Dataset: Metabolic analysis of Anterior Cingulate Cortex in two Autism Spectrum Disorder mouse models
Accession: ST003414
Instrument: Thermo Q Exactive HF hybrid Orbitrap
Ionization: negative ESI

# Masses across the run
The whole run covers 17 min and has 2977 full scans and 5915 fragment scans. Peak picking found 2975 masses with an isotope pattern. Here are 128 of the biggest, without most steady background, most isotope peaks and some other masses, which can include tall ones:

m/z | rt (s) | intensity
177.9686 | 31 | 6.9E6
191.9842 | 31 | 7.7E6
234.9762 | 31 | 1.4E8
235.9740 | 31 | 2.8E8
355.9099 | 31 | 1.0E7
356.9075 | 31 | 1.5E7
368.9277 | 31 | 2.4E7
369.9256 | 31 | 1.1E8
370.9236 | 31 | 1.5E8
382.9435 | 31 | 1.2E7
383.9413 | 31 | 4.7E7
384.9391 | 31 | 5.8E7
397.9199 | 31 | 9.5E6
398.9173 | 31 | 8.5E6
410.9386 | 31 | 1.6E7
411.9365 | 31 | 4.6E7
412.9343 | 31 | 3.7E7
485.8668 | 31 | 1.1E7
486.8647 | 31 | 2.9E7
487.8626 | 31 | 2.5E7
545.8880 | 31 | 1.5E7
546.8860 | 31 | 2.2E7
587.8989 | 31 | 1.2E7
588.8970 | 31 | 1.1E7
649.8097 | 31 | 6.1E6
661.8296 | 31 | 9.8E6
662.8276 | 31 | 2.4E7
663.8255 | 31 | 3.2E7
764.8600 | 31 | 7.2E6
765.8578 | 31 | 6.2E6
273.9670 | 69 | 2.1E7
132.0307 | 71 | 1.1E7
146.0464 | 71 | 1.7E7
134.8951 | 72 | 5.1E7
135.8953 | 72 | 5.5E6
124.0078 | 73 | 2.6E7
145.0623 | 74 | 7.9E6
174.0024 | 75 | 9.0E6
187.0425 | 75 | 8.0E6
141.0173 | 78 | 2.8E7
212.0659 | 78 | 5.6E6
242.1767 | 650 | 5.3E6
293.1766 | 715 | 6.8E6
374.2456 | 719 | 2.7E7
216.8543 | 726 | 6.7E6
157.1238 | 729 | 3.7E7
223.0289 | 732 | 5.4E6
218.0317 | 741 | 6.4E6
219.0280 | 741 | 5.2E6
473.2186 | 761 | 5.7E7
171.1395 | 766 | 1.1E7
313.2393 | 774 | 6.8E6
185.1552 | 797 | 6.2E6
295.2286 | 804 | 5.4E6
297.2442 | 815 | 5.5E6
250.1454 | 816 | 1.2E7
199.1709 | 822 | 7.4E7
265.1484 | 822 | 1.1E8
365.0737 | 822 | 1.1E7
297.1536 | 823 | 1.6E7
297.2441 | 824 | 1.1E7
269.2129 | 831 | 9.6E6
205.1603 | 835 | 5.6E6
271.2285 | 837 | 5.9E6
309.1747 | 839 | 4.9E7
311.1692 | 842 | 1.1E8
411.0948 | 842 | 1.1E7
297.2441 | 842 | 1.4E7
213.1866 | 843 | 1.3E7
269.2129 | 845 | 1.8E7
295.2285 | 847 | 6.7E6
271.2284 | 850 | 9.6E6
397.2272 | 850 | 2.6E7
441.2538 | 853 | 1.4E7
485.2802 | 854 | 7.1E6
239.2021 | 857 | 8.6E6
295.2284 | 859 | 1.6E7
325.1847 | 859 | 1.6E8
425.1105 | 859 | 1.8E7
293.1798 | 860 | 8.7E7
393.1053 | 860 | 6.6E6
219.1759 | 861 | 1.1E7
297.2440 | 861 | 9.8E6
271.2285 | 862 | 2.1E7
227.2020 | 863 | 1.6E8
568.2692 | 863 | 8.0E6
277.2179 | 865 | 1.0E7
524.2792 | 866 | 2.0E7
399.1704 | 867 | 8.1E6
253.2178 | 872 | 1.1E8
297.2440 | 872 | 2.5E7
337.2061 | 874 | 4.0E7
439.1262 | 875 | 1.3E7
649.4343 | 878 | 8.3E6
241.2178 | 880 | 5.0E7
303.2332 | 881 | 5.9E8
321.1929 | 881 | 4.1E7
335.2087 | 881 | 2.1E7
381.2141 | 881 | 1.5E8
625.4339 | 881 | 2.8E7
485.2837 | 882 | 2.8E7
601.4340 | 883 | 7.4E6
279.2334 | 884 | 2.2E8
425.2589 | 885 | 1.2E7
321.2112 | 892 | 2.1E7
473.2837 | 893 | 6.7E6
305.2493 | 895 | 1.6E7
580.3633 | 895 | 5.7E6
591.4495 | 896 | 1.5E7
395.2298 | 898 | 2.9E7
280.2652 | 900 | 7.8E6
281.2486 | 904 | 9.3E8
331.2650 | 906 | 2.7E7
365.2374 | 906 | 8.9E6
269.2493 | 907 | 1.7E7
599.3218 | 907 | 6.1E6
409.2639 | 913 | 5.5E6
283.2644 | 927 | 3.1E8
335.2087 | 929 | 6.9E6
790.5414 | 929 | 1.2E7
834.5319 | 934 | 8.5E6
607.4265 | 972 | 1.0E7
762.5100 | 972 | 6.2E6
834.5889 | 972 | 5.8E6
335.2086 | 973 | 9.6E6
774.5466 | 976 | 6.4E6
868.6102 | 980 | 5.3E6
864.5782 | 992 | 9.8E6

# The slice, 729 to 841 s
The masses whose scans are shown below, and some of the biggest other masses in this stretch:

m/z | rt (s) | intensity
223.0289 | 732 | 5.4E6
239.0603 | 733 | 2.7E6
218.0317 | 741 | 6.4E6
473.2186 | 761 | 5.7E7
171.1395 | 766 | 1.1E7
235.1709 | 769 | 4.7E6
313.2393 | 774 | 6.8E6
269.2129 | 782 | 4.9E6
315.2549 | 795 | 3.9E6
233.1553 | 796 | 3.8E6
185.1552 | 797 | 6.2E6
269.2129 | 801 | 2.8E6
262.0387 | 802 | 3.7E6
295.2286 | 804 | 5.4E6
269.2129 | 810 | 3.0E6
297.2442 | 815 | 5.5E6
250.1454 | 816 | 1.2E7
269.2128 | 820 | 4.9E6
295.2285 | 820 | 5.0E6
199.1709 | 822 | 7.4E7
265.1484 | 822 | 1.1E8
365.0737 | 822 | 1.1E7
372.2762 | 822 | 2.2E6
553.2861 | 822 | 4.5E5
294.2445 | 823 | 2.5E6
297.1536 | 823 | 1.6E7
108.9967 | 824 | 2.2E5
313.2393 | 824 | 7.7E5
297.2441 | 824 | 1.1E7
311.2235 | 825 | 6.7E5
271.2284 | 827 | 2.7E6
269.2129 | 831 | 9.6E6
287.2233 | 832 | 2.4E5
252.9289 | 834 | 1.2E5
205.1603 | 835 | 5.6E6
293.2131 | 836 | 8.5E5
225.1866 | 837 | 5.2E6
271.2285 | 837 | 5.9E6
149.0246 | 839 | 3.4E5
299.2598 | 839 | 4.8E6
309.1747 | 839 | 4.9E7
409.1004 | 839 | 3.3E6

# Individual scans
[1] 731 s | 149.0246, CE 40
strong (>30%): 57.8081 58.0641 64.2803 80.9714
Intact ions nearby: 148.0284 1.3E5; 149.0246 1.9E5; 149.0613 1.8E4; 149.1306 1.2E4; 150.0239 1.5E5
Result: Ion formula probably C8H5O3-. A better scan would help confirm this. Much of the strong signal is not assigned to this ion.

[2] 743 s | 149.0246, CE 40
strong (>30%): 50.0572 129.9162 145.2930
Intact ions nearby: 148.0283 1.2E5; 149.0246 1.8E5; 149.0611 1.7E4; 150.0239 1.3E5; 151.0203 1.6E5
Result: Ion formula probably C8H5O3-. A better scan would help confirm this. Much of the strong signal is not assigned to this ion.

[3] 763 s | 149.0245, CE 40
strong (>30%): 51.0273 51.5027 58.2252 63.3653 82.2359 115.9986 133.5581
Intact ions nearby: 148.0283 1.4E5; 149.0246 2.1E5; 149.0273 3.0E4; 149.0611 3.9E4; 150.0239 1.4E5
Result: Ion formula probably C8H5O3-. A better scan would help confirm this. Much of the strong signal is not assigned to this ion.

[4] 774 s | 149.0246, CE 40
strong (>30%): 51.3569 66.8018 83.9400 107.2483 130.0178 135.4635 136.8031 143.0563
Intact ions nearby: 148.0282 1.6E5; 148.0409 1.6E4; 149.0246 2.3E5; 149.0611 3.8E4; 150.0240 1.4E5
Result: Ion formula probably C8H5O3-. A better scan would help confirm this. Much of the strong signal is not assigned to this ion.

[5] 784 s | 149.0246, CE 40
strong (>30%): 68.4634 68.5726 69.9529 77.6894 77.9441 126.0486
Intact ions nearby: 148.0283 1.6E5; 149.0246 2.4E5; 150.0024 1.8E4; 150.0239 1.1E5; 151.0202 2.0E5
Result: Ion formula probably C8H5O3-. A better scan would help confirm this. Much of the strong signal is not assigned to this ion.

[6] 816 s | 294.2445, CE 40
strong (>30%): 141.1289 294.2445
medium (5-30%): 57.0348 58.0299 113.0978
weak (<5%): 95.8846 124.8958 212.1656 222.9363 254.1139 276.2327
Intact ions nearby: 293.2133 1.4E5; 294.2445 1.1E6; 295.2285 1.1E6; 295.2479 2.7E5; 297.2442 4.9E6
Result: Ion C18H32NO2-, likely [M-H]- of C18H33NO2; structure open. Confidence 0.93.
Annotated peaks: m/z 57.0348 C3H5O- | m/z 58.0299 C2H4NO- | m/z 113.0978 C7H13O- | m/z 141.1289 C9H17O- | m/z 212.1656 C12H22NO2- | m/z 294.2445 precursor

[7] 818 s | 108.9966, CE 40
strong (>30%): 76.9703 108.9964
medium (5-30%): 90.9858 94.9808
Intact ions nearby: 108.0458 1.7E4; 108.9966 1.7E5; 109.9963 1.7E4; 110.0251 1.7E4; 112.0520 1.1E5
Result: Ion C2H5O3S-, likely [M-H]- of C2H6O3S; structure open. A better scan would help confirm this. Confidence 0.78.
Annotated peaks: m/z 76.9703 CHO2S- | m/z 90.9858 C2H3O2S- | m/z 94.9808 CH3O3S- | m/z 108.9964 precursor
Chance of each structure for C2H6O3S [M-H]-: 0.18 C=S(=O)(O)OC | 0.03 Methyl methanesulfonate, COS(C)(=O)=O | 0.79 other

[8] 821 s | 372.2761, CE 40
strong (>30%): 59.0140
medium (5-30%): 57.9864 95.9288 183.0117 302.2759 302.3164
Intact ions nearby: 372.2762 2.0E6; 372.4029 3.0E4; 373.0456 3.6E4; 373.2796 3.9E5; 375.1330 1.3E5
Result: Ion formula probably C20H38NO5-. A better scan would help confirm this. Confidence 0.87.
Annotated peaks: m/z 59.0140 C2H3O2-

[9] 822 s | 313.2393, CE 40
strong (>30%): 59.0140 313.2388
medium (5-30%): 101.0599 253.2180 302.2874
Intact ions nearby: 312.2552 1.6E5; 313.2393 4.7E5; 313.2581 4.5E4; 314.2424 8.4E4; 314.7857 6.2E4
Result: Ion formula C18H33O4-; adduct and structure open. Confidence 1.00.
Annotated peaks: m/z 59.0140 C2H3O2- | m/z 253.2180 C16H29O2- | m/z 313.2388 precursor

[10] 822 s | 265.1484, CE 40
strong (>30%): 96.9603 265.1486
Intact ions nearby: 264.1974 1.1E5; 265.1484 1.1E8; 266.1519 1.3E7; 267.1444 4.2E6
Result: [M-H]- of C12H26O4S; probably Dodecyl sulfate, CCCCCCCCCCCCOS(=O)(=O)O or a near isomer. Confidence 0.80. Class: Organic sulfuric acids and derivatives.
Annotated peaks: m/z 96.9603 HO4S- | m/z 265.1486 precursor

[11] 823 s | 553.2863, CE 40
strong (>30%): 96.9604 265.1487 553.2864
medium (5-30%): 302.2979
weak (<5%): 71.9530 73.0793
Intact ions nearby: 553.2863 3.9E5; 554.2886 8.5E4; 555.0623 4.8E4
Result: Comes out with scan 10, and the two masses fit one molecule, C12H26O4S, as [M-H]- there and [2M+Na-2H]- here. Without that clue: Candidate ion formulas, none certain: C29H45O8S- 0.39. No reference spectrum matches.

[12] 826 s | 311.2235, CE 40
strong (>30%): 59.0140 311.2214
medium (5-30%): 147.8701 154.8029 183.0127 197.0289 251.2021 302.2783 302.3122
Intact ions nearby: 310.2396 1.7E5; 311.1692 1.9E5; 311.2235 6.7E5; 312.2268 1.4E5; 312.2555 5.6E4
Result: Ion formula C18H31O4-; adduct and structure open. Confidence 0.97.
Annotated peaks: m/z 59.0140 C2H3O2- | m/z 251.2021 C16H27O2- | m/z 311.2214 precursor

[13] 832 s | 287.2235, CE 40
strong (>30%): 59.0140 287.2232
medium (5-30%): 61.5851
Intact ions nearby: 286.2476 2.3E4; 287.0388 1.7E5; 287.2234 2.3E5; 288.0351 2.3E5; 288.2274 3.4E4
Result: Ion formula C16H31O4-; adduct and structure open. A better scan would help confirm this. Confidence 0.94.
Annotated peaks: m/z 59.0140 C2H3O2- | m/z 287.2232 precursor

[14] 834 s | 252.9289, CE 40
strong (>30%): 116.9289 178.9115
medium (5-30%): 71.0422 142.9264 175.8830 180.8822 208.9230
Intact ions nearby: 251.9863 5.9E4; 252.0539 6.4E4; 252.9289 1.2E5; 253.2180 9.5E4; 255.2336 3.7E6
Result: Likely inorganic or metal-containing ion. Confidence 0.80. The spectrum may be mixed.

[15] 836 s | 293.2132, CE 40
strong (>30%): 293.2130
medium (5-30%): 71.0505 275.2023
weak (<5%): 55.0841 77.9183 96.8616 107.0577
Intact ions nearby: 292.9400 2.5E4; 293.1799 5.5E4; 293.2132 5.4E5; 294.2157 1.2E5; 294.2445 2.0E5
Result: Ion formula C18H29O3-; adduct and structure open. Confidence 0.91.
Annotated peaks: m/z 71.0505 C4H7O- | m/z 275.2023 C18H27O2- | m/z 293.2130 precursor
Chance of each structure for C18H30O3 [M-H]-: 0.38 8-((1R,5S)-2-oxo-5-pentylcyclopent-3-en-1-yl)octanoic acid, CCCCCC1C=CC(=O)C1CCCCCCCC(=O)O | 0.11 8-[(1R,5R)-4-oxo-5-pentylcyclopent-2-en-1-yl]octanoic acid, CCCCCC1C(=O)C=CC1CCCCCCCC(=O)O | 0.51 other

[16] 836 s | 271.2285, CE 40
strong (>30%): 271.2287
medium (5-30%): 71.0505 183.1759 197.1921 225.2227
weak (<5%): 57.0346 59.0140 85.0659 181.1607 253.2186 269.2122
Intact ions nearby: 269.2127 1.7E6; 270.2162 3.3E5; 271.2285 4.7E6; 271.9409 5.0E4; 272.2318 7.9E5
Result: Ion formula C16H31O3-; adduct and structure open. Confidence 1.00. Class: Fatty Acyls.
Annotated peaks: m/z 57.0346 C3H5O- | m/z 59.0140 C2H3O2- | m/z 71.0505 C4H7O- | m/z 85.0659 C5H9O- | m/z 181.1607 C12H21O- | m/z 183.1759 C12H23O- | m/z 197.1921 C13H25O- | m/z 225.2227 C15H29O- | m/z 253.2186 C16H29O2- | m/z 271.2287 precursor

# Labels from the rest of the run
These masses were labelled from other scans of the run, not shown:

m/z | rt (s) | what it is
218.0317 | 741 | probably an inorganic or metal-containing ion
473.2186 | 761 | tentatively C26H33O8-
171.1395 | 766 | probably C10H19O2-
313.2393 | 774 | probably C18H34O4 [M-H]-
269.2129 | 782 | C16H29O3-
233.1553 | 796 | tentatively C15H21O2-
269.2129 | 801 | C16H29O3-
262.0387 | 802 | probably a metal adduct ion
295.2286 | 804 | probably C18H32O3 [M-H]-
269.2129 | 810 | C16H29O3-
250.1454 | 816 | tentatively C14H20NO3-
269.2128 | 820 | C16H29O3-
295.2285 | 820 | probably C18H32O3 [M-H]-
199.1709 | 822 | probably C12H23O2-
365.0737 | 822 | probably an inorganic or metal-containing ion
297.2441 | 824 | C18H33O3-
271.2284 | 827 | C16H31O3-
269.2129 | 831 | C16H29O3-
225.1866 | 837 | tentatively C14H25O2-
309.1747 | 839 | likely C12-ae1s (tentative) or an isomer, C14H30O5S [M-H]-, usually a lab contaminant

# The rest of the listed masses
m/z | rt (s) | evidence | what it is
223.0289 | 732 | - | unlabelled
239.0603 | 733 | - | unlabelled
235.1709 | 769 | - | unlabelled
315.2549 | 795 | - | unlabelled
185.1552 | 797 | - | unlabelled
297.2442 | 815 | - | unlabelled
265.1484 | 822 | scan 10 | likely Dodecyl sulfate or an isomer, C12H26O4S [M-H]-, usually a lab contaminant
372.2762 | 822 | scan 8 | tentatively C20H38NO5-
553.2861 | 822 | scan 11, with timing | probably [2M+Na-2H]- of the molecule that gives 265.1484 (likely Dodecyl sulfate or an isomer), usually a lab contaminant
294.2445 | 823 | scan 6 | probably C18H33NO2 [M-H]-
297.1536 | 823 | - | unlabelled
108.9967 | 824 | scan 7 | probably C2H6O3S [M-H]-
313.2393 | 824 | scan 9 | C18H33O4-
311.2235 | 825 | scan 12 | C18H31O4-
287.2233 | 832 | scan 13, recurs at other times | probably C16H31O4- (perhaps background, or a peak's tail)
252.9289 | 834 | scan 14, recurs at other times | probably an inorganic or metal-containing ion (perhaps background, or a peak's tail)
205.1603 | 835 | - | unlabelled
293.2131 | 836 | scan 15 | C18H29O3-
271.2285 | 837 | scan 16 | C16H31O3-
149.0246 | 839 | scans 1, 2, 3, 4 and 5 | tentatively C8H5O3- (the spectrum may be mixed)
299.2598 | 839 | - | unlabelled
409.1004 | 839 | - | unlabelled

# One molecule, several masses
- At 822 s, 2 masses probably come from one molecule, likely Dodecyl sulfate or an isomer (C12H26O4S), usually a lab contaminant: 265.1484 [M-H]- and 553.2861 [2M+Na-2H]-.